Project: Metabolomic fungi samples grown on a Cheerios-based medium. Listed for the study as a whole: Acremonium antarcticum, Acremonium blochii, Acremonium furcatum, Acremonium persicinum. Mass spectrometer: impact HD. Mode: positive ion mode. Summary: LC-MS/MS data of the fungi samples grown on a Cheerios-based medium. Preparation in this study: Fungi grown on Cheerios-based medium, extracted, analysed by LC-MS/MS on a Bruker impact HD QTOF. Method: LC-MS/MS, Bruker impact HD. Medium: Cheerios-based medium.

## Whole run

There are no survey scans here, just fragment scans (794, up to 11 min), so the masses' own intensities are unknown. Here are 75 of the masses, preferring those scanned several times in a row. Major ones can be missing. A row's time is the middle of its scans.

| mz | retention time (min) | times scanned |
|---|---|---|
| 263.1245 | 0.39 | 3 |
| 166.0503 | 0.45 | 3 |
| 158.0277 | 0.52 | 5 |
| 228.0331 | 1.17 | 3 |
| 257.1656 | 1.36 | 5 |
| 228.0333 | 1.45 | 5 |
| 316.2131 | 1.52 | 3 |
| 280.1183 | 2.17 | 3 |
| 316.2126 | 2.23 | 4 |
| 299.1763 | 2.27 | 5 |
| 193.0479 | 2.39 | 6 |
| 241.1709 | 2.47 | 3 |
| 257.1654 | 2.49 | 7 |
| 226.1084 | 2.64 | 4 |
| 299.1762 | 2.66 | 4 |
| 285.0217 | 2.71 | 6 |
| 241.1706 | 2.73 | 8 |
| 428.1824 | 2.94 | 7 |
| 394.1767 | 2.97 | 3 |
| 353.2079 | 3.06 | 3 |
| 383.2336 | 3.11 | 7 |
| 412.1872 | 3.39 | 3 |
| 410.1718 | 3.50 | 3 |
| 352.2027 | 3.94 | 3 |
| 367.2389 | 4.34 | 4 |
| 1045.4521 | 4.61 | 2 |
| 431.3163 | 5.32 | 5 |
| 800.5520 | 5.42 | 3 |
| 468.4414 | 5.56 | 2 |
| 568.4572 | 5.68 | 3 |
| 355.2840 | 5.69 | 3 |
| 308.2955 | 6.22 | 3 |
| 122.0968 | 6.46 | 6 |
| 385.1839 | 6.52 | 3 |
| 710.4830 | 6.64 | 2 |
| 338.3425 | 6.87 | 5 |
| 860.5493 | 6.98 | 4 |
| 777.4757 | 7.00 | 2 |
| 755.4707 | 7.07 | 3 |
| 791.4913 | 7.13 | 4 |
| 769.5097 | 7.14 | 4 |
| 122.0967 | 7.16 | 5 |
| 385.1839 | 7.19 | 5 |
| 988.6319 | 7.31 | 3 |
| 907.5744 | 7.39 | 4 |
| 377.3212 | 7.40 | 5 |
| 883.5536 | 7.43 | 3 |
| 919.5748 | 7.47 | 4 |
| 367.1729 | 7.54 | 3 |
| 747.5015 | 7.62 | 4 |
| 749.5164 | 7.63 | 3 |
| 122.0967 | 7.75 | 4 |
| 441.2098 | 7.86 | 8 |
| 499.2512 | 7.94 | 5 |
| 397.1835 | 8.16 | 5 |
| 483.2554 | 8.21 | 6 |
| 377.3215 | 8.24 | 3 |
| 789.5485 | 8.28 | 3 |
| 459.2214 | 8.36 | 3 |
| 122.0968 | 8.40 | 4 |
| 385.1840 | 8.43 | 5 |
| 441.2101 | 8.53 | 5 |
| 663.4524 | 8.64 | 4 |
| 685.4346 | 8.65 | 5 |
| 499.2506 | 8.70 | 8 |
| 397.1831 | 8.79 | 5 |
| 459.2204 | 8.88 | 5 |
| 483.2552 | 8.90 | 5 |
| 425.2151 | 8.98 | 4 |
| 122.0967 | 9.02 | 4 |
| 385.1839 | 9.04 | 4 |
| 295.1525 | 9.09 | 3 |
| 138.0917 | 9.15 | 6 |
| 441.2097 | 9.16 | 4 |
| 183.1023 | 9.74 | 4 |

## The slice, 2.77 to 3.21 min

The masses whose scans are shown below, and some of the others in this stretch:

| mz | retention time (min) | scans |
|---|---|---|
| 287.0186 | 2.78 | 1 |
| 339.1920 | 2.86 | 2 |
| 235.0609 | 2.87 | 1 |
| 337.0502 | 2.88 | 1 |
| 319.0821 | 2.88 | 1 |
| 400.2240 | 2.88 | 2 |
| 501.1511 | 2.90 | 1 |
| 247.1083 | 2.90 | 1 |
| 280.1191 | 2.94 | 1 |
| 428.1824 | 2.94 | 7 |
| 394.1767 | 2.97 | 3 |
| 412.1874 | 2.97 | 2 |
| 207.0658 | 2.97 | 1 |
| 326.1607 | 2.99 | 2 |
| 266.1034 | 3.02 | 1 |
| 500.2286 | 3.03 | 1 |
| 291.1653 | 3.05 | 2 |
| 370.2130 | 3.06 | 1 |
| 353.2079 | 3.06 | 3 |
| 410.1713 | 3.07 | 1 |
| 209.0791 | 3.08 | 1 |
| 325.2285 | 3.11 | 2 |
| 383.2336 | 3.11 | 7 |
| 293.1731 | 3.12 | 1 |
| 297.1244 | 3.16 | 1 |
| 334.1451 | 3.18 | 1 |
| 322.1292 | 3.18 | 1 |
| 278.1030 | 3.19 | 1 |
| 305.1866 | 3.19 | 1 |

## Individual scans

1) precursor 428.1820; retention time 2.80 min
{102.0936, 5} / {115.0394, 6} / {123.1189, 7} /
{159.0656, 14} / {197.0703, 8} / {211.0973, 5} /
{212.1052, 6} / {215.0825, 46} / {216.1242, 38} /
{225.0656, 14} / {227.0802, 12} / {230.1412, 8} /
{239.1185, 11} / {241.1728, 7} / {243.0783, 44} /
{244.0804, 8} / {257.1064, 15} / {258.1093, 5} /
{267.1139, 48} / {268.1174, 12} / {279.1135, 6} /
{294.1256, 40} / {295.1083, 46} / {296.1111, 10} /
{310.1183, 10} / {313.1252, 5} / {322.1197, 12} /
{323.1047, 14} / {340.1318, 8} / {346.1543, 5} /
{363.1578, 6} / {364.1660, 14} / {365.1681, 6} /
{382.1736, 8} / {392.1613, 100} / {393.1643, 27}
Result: Best ion formula, uncertain: C22H26N3O6+.
Assigned peaks:
- 392.1613 C22H22N3O4+ loss of 2 H2O
- 364.1660 C21H22N3O3+ loss of CH2O2 + H2O
- 363.1578 C18H23N2O6+ loss of C4H3N
- 323.1047 C18H15N2O4+
- 322.1197 C18H16N3O3+
- 310.1183 C17H16N3O3+
- 295.1083 C17H15N2O3+
- 294.1256 C17H16N3O2+
- 279.1135 C17H15N2O2+
- 267.1139 C16H15N2O2+
- 257.1064 C15H15NO3+•
- 243.0783 C13H11N2O3+
- 239.1185 C15H15N2O+
- 227.0802 C10H13NO5+•
- 225.0656 C13H9N2O2+
- 216.1242 C10H18NO4+
- 215.0825 C12H11N2O2+
- 211.0973 C11H15O4+
- 159.0656 C7H11O4+
- 115.0394 C5H7O3+

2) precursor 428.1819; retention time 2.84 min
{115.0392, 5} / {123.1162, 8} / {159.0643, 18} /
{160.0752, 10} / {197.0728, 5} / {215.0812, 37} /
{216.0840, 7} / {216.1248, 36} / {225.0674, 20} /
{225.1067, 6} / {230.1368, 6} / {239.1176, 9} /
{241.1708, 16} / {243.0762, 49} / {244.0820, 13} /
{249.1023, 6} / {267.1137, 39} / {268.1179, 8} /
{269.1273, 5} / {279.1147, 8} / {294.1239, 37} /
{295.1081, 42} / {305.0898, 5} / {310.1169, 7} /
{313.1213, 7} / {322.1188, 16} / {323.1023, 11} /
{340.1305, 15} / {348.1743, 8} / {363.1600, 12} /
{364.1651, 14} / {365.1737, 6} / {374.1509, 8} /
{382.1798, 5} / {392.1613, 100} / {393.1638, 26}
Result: Best ion formula, uncertain: C22H26N3O6+.
Assigned peaks:
- 392.1613 C22H22N3O4+ loss of 2 H2O
- 374.1509 C22H20N3O3+ loss of 3 H2O
- 364.1651 C21H22N3O3+ loss of CH2O2 + H2O
- 363.1600 C21H21N3O3+•
- 340.1305 C18H18N3O4+ loss of C4H8O2
- 323.1023 C18H15N2O4+
- 322.1188 C18H16N3O3+
- 295.1081 C17H15N2O3+
- 294.1239 C17H16N3O2+
- 279.1147 C17H15N2O2+
- 267.1137 C16H15N2O2+
- 249.1023 C16H13N2O+
- 243.0762 C13H11N2O3+
- 241.1708 C16H21N2+
- 225.0674 C13H9N2O2+
- 216.1248 C10H18NO4+
- 215.0812 C12H11N2O2+
- 115.0392 C5H7O3+

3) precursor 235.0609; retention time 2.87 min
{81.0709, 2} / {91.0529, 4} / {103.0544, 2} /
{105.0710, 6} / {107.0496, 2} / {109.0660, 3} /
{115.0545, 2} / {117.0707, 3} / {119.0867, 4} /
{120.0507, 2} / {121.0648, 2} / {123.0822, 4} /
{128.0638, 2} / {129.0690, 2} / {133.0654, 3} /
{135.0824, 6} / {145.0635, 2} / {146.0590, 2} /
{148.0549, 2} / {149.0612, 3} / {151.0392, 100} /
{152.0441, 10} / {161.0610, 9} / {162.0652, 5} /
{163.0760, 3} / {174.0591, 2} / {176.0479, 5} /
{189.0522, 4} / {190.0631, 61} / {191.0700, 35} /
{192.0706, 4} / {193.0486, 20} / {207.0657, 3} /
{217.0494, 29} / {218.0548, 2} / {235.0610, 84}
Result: C12H11O5+; most likely C12H10O5 as [M+H]+. No structure assigned.
Possible structures for C12H10O5 [M+H]+ (probability):
- 0.09 Cc1cc(O)cc2oc(CC(=O)O)cc(=O)c12 (in silico)
- 0.05 2-(5-hydroxy-7-methyl-2-oxochromen-4-yl)acetic acid, Cc1cc(O)c2c(CC(=O)O)cc(=O)oc2c1
- 0.03 COc1ccc2c(CC(=O)O)cc(=O)oc2c1
- 0.83 not listed
Assigned peaks:
- 235.0610 C12H11O5+ precursor
- 217.0494 C12H9O4+ loss of H2O
- 191.0700 C11H11O3+ loss of CO2
- 190.0631 C11H10O3+•
- 161.0610 C10H9O2+ loss of C2H2O3
- 151.0392 C8H7O3+ loss of C4H4O2
- 105.0710 C8H9+

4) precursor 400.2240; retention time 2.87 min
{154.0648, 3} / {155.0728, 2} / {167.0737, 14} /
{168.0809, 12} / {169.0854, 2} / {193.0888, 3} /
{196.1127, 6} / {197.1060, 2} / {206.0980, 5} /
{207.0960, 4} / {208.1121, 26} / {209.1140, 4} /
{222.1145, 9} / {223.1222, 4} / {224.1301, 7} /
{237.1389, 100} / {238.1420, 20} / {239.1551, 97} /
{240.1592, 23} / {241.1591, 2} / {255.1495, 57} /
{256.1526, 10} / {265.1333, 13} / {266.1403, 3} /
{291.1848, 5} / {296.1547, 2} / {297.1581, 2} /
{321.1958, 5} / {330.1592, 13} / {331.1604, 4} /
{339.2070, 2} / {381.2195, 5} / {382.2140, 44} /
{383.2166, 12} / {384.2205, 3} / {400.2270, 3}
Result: C22H30N3O4+; most likely C22H29N3O4 as [M+H]+. No structure assigned.
Assigned peaks:
- 400.2270 C22H30N3O4+ precursor
- 382.2140 C22H28N3O3+ loss of H2O
- 330.1592 C18H22N2O4+•
- 321.1958 C21H25N2O+ loss of CH5NO3
- 265.1333 C17H17N2O+
- 255.1495 C16H19N2O+
- 239.1551 C16H19N2+
- 237.1389 C16H17N2+
- 208.1121 C15H14N+
- 206.0980 C15H12N+
- 196.1127 C14H14N+
- 168.0809 C12H10N+
- 167.0737 C12H9N+•

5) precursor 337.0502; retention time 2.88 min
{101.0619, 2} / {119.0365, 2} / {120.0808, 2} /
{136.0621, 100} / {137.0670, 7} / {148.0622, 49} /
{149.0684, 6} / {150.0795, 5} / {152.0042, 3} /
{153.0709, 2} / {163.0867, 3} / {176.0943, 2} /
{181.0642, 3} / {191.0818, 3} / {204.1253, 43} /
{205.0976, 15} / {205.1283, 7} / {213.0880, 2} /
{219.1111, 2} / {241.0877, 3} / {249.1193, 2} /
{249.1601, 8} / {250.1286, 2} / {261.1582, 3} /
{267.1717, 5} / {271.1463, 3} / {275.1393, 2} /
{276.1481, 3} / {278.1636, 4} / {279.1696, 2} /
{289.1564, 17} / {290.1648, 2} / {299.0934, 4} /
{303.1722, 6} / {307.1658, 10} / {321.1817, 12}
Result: Fragments with one fitting formula: 136.0621 C5H6N5+. Commonly read as 136.0621 (protonated adenine), though other structures fit.

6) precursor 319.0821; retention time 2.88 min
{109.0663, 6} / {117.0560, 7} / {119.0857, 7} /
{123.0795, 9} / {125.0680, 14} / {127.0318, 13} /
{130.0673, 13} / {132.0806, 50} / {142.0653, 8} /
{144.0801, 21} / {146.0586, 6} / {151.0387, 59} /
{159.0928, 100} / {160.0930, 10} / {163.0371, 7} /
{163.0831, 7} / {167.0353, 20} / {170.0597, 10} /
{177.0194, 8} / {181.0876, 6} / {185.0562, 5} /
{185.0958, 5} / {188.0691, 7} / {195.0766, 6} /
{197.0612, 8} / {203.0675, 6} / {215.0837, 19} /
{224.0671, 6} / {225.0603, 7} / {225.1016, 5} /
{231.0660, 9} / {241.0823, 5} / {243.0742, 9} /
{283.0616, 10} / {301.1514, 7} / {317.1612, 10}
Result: The ion is C16H15O7+. This scan alone may not settle the call. Much of the strong signal is not assigned to this ion.

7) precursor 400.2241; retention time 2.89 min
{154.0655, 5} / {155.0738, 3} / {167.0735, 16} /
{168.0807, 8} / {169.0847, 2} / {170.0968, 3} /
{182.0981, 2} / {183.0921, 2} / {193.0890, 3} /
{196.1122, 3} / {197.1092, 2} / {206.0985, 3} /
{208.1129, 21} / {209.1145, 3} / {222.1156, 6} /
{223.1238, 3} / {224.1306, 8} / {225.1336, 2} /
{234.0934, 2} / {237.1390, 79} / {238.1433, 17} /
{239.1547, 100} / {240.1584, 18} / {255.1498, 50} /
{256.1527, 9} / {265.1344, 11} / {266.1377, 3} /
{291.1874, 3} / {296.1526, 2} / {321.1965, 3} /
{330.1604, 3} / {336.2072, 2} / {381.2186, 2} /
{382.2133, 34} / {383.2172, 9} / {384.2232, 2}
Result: C22H30N3O4+; most likely C22H29N3O4 as [M+H]+. No structure assigned. Likely class: Carboxylic acids and derivatives.
Assigned peaks:
- 382.2133 C22H28N3O3+ loss of H2O
- 265.1344 C17H17N2O+
- 255.1498 C16H19N2O+
- 239.1547 C16H19N2+
- 237.1390 C16H17N2+
- 208.1129 C15H14N+
- 168.0807 C12H10N+
- 167.0735 C12H9N+•
- 154.0655 C11H8N+

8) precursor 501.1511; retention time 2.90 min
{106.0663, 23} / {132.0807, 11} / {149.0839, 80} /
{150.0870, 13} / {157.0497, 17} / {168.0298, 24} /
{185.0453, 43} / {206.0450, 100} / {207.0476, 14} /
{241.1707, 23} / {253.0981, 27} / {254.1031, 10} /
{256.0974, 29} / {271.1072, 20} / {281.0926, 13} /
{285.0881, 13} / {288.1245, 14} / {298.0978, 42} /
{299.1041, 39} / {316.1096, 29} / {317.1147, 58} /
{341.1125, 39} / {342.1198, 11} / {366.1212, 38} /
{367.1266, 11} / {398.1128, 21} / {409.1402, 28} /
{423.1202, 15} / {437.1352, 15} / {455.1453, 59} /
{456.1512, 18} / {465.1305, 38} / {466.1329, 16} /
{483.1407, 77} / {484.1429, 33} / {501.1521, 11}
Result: Best ion formula, uncertain: C24H25N2O10+.
Assigned peaks:
- 501.1521 C24H25N2O10+ precursor
- 483.1407 C24H23N2O9+ loss of H2O
- 465.1305 C24H21N2O8+ loss of 2 H2O
- 455.1453 C23H23N2O8+ loss of CH2O2
- 437.1352 C23H21N2O7+ loss of CH2O2 + H2O
- 423.1202 C22H19N2O7+ loss of C2H6O3
- 409.1402 C22H21N2O6+ loss of C2H4O4
- 398.1128 C20H18N2O7+•
- 366.1212 C17H20NO8+
- 342.1198 C15H20NO8+
- 341.1125 C15H19NO8+•
- 317.1147 C16H17N2O5+
- 316.1096 C21H16O3+•
- 299.1041 C16H15N2O4+
- 288.1245 C16H18NO4+
- 285.0881 C15H13N2O4+
- 281.0926 C16H13N2O3+
- 271.1072 C12H17NO6+•
- 256.0974 C15H14NO3+
- 253.0981 C15H13N2O2+
- 241.1707 C16H21N2+
- 206.0450 C10H8NO4+
- 185.0453 C8H9O5+
- 168.0298 C7H6NO4+
- 157.0497 C7H9O4+
- 149.0839 C9H11NO+•
- 132.0807 C9H10N+
- 106.0663 C7H8N+

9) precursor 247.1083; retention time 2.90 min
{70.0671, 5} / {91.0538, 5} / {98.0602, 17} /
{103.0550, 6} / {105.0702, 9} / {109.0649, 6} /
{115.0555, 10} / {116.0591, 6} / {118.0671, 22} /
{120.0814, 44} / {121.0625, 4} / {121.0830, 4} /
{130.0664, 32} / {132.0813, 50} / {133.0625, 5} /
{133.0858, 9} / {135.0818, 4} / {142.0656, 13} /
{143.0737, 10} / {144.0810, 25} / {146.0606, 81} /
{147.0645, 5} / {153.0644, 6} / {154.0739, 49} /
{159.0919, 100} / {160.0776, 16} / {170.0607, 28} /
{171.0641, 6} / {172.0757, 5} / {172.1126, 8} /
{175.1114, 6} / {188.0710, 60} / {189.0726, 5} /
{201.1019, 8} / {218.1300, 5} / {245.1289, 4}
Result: Formula C13H14N2O3, ion [M+H]+. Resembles N-Acetyltryptophan (c1cccc2c(CC(N=C(C)O)C(=O)O)c[nH]c12) but not peak for peak; possibly an isomer.
Assigned peaks:
- 188.0710 C11H10NO2+ loss of C2H5NO
- 170.0607 C11H8NO+ loss of C2H7NO2
- 159.0919 C10H11N2+ loss of C3H4O3
- 146.0606 C9H8NO+
- 144.0810 C10H10N+
- 143.0737 C10H9N+•
- 142.0656 C10H8N+
- 132.0813 C9H10N+
- 130.0664 C9H8N+
- 115.0555 C9H7+

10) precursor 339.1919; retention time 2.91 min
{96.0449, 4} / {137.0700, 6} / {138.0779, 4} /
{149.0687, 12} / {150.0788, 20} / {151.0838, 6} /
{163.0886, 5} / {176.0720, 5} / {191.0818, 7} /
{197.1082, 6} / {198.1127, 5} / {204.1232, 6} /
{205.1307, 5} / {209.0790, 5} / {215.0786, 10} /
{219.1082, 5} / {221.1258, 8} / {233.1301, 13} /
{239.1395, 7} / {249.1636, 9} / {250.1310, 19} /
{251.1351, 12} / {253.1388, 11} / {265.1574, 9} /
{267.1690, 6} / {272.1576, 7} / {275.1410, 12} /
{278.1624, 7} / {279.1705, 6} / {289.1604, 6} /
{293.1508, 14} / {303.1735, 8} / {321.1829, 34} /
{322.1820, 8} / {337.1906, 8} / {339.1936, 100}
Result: Formula candidates: C17H27N2O5+ 0.89. The first would be C17H26N2O5 as [M+H]+. Assuming C17H27N2O5+: fragments: 321.1829 C17H25N2O4+, 293.1508 C15H21N2O4+, 279.1705 C15H23N2O3+, 275.1410 C15H19N2O3+, 239.1395 C12H19N2O3+, 233.1301 C13H17N2O2+, 204.1232 C9H18NO4+, 198.1127 C10H16NO3+, 191.0818 C10H11N2O2+, 176.0720 C10H10NO2+, 96.0449 C5H6NO+. Mass differences fit H2O to 321.1829, C2H6O to 293.1508, C2H4O2 to 279.1705.

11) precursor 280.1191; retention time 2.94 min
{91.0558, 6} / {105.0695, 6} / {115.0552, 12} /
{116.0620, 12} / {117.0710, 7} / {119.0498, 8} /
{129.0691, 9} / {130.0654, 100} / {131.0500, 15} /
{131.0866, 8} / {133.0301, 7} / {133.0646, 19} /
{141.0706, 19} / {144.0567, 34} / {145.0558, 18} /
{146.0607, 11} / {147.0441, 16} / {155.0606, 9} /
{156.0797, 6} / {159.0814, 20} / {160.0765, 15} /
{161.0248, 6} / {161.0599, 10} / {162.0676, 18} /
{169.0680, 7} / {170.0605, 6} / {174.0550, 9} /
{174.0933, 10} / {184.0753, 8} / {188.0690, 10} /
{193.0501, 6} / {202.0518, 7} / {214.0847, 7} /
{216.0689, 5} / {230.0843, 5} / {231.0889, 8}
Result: C14H18NO5+; most likely C14H17NO5 as [M+H]+. No structure assigned.
Possible structures for C14H17NO5 [M+H]+ (probability):
- 0.25 C=C1C(O)C2(C(=O)N1OC)C(=CCC)C=CC(=O)C2O
- 0.11 CCC=C1C=CC(=O)C(O)C12C(=O)N(OC)C1(C)OC21
- 0.64 not listed
Assigned peaks:
- 193.0501 C10H9O4+ loss of C4H9NO
- 174.0550 C10H8NO2+
- 170.0605 C11H8NO+
- 162.0676 C10H10O2+•
- 161.0599 C10H9O2+
- 161.0248 C9H5O3+
- 160.0765 C10H10NO+
- 159.0814 C11H11O+
- 147.0441 C9H7O2+
- 144.0567 C10H8O+•
- 141.0706 C11H9+
- 133.0646 C9H9O+
- 131.0866 C10H11+
- 131.0500 C9H7O+
- 130.0654 C9H8N+
- 119.0498 C8H7O+
- 117.0710 C9H9+
- 116.0620 C9H8+•
- 115.0552 C9H7+
- 105.0695 C8H9+

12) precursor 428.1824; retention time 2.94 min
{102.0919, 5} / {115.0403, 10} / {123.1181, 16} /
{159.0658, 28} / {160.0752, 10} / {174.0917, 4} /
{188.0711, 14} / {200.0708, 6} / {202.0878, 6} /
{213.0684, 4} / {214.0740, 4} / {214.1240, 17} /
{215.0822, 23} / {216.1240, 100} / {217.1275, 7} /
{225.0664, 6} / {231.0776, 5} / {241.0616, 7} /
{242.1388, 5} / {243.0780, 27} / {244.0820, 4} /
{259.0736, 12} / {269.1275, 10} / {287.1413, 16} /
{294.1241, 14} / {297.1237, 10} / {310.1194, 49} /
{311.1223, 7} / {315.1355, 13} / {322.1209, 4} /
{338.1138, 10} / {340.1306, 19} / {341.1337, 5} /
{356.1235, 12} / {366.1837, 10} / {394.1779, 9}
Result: C22H26N3O6+; most likely C22H25N3O6 as [M+H]+. No structure assigned.
Assigned peaks:
- 366.1837 C21H24N3O3+ loss of CH2O3
- 340.1306 C18H18N3O4+ loss of C4H8O2
- 338.1138 C18H16N3O4+ loss of C4H10O2
- 315.1355 C17H19N2O4+
- 310.1194 C17H16N3O3+
- 297.1237 C17H17N2O3+
- 294.1241 C17H16N3O2+
- 287.1413 C16H19N2O3+
- 243.0780 C13H11N2O3+
- 242.1388 C12H20NO4+
- 241.0616 C13H9N2O3+
- 231.0776 C12H11N2O3+
- 225.0664 C13H9N2O2+
- 216.1240 C10H18NO4+
- 215.0822 C12H11N2O2+
- 214.1240 C14H16NO+
- 202.0878 C12H12NO2+
- 200.0708 C12H10NO2+
- 188.0711 C11H10NO2+
- 159.0658 C7H11O4+
- 123.1181 C9H15+
- 115.0403 C5H7O3+
- 102.0919 C5H12NO+

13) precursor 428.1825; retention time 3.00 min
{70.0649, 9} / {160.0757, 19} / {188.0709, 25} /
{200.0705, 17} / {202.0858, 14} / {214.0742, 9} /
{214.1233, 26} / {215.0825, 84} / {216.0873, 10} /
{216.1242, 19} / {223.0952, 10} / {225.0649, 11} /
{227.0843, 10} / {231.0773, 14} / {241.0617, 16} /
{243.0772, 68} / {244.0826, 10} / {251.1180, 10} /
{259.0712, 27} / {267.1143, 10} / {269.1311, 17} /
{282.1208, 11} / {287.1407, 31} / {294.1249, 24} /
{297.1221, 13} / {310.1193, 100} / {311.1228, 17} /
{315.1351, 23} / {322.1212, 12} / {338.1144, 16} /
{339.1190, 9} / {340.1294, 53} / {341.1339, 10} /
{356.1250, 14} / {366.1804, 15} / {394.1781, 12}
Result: C22H26N3O6+; most likely C22H25N3O6 as [M+H]+. No structure assigned.
Assigned peaks:
- 356.1250 C18H18N3O5+ loss of C4H8O
- 340.1294 C18H18N3O4+ loss of C4H8O2
- 338.1144 C18H16N3O4+ loss of C4H10O2
- 315.1351 C17H19N2O4+
- 310.1193 C17H16N3O3+
- 297.1221 C14H19NO6+•
- 294.1249 C17H16N3O2+
- 287.1407 C16H19N2O3+
- 282.1208 C13H18N2O5+•
- 267.1143 C16H15N2O2+
- 259.0712 C13H11N2O4+
- 251.1180 C16H15N2O+
- 243.0772 C13H11N2O3+
- 241.0617 C13H9N2O3+
- 231.0773 C12H11N2O3+
- 225.0649 C10H11NO5+•
- 216.1242 C10H18NO4+
- 215.0825 C12H11N2O2+
- 214.1233 C14H16NO+
- 200.0705 C12H10NO2+
- 188.0709 C11H10NO2+
- 160.0757 C10H10NO+
- 70.0649 C4H8N+

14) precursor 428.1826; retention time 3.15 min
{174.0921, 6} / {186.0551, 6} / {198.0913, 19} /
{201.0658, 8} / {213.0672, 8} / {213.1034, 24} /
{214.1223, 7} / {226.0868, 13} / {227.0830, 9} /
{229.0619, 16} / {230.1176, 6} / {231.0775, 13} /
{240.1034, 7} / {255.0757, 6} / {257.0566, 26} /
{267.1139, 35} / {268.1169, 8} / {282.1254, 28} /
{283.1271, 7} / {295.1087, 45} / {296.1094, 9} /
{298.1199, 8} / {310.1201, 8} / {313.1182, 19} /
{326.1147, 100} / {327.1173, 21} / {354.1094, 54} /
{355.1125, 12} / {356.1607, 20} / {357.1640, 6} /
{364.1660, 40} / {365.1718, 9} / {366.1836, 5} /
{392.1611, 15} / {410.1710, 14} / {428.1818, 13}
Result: C22H26N3O6+; most likely C22H25N3O6 as [M+H]+. No structure assigned.
Possible structures for C22H25N3O6 [M+H]+ (probability):
- 0.04 COc1ccc2c(c1)NC1(C2=O)C(C=C(C)C)N2C(=O)C3CCCN3C(=O)C2(O)C1O
- 0.04 Spirotryprostatin F, COc1ccc2c(c1)NC(=O)C21C(C=C(C)C)N2C(=O)C3CCCN3C(=O)C2(O)C1O
- 0.03 COc1ccc2c3c([nH]c2c1)C(CC(C)(C)O)N1C(=O)C2CCCN2C(=O)C1(O)C3=O (in silico)
- 0.89 not listed
Assigned peaks:
- 428.1818 C22H26N3O6+ precursor
- 410.1710 C22H24N3O5+ loss of H2O
- 392.1611 C22H22N3O4+ loss of 2 H2O
- 366.1836 C21H24N3O3+ loss of CH2O3
- 364.1660 C21H22N3O3+ loss of CH2O2 + H2O
- 356.1607 C19H22N3O4+ loss of C3H4O2
- 354.1094 C18H16N3O5+ loss of C4H10O
- 326.1147 C17H16N3O4+
- 313.1182 C17H17N2O4+
- 310.1201 C17H16N3O3+
- 298.1199 C16H16N3O3+
- 295.1087 C17H15N2O3+
- 282.1254 C16H16N3O2+
- 267.1139 C16H15N2O2+
- 257.0566 C13H9N2O4+
- 240.1034 C15H14NO2+
- 231.0775 C12H11N2O3+
- 230.1176 C14H16NO2+
- 229.0619 C12H9N2O3+
- 227.0830 C13H11N2O2+
- 226.0868 C14H12NO2+
- 213.1034 C13H13N2O+
- 213.0672 C12H9N2O2+
- 201.0658 C11H9N2O2+
- 198.0913 C13H12NO+
- 186.0551 C11H8NO2+
- 174.0921 C11H12NO+

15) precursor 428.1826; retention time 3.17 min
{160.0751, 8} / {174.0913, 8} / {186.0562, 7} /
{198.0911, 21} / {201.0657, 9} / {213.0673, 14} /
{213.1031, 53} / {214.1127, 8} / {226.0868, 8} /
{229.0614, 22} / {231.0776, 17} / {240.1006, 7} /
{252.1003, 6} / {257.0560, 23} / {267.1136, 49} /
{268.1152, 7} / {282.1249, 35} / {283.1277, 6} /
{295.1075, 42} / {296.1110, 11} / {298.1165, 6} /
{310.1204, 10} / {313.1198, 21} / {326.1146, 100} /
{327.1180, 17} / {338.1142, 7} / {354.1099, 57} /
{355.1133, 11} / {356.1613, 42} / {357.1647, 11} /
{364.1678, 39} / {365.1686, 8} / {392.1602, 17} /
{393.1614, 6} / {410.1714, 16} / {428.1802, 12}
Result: C22H26N3O6+; most likely C22H25N3O6 as [M+H]+. No structure assigned.
Possible structures for C22H25N3O6 [M+H]+ (probability):
- 0.04 COc1ccc2c(c1)NC1(C2=O)C(C=C(C)C)N2C(=O)C3CCCN3C(=O)C2(O)C1O
- 0.04 Spirotryprostatin F, COc1ccc2c(c1)NC(=O)C21C(C=C(C)C)N2C(=O)C3CCCN3C(=O)C2(O)C1O
- 0.03 COc1ccc2c3c([nH]c2c1)C(CC(C)(C)O)N1C(=O)C2CCCN2C(=O)C1(O)C3=O (in silico)
- 0.89 not listed
Assigned peaks:
- 428.1802 C22H26N3O6+ precursor
- 410.1714 C22H24N3O5+ loss of H2O
- 392.1602 C22H22N3O4+ loss of 2 H2O
- 364.1678 C21H22N3O3+ loss of CH2O2 + H2O
- 356.1613 C19H22N3O4+ loss of C3H4O2
- 354.1099 C18H16N3O5+ loss of C4H10O
- 338.1142 C18H16N3O4+ loss of C4H10O2
- 326.1146 C17H16N3O4+
- 313.1198 C17H17N2O4+
- 310.1204 C17H16N3O3+
- 295.1075 C17H15N2O3+
- 282.1249 C16H16N3O2+
- 267.1136 C16H15N2O2+
- 257.0560 C13H9N2O4+
- 231.0776 C12H11N2O3+
- 229.0614 C12H9N2O3+
- 226.0868 C14H12NO2+
- 213.1031 C13H13N2O+
- 213.0673 C12H9N2O2+
- 201.0657 C11H9N2O2+
- 198.0911 C13H12NO+
- 186.0562 C11H8NO2+
- 174.0913 C11H12NO+

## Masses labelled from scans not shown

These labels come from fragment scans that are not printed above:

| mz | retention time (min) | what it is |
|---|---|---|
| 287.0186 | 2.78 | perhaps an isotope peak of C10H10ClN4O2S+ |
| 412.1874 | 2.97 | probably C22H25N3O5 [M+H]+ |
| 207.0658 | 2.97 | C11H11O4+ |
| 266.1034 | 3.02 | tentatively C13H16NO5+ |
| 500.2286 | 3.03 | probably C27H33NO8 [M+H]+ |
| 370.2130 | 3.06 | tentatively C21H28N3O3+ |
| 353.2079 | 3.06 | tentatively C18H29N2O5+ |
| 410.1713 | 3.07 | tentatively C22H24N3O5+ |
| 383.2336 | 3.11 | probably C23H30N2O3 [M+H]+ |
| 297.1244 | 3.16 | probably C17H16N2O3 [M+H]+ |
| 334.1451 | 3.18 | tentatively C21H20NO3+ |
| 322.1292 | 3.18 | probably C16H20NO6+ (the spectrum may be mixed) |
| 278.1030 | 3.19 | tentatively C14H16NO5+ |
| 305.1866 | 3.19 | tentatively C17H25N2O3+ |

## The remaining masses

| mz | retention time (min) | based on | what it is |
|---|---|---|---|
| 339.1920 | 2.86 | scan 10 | unknown |
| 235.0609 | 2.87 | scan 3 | probably C12H10O5 [M+H]+ |
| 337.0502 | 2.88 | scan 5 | unknown |
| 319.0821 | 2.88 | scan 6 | probably C16H15O7+ (the spectrum may be mixed) |
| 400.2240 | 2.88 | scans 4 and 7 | probably C22H29N3O4 [M+H]+ |
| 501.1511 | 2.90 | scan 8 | tentatively C24H25N2O10+ |
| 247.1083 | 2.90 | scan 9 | tentatively N-Acetyltryptophan or an isomer, C13H14N2O3 [M+H]+ |
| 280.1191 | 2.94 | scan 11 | probably C14H17NO5 [M+H]+ |
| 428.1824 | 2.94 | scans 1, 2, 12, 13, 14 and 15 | probably C22H25N3O6 [M+H]+ |
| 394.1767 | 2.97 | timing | probably [M+H-H2O]+ of the molecule that gives 412.1874 (C22H25N3O5) |
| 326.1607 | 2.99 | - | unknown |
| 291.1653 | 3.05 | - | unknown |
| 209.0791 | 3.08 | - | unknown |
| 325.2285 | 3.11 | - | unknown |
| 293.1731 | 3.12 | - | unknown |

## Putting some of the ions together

- At 2.97 min, 2 masses probably come from one molecule, C22H25N3O5: 412.1874 [M+H]+ and 394.1767 [M+H-H2O]+.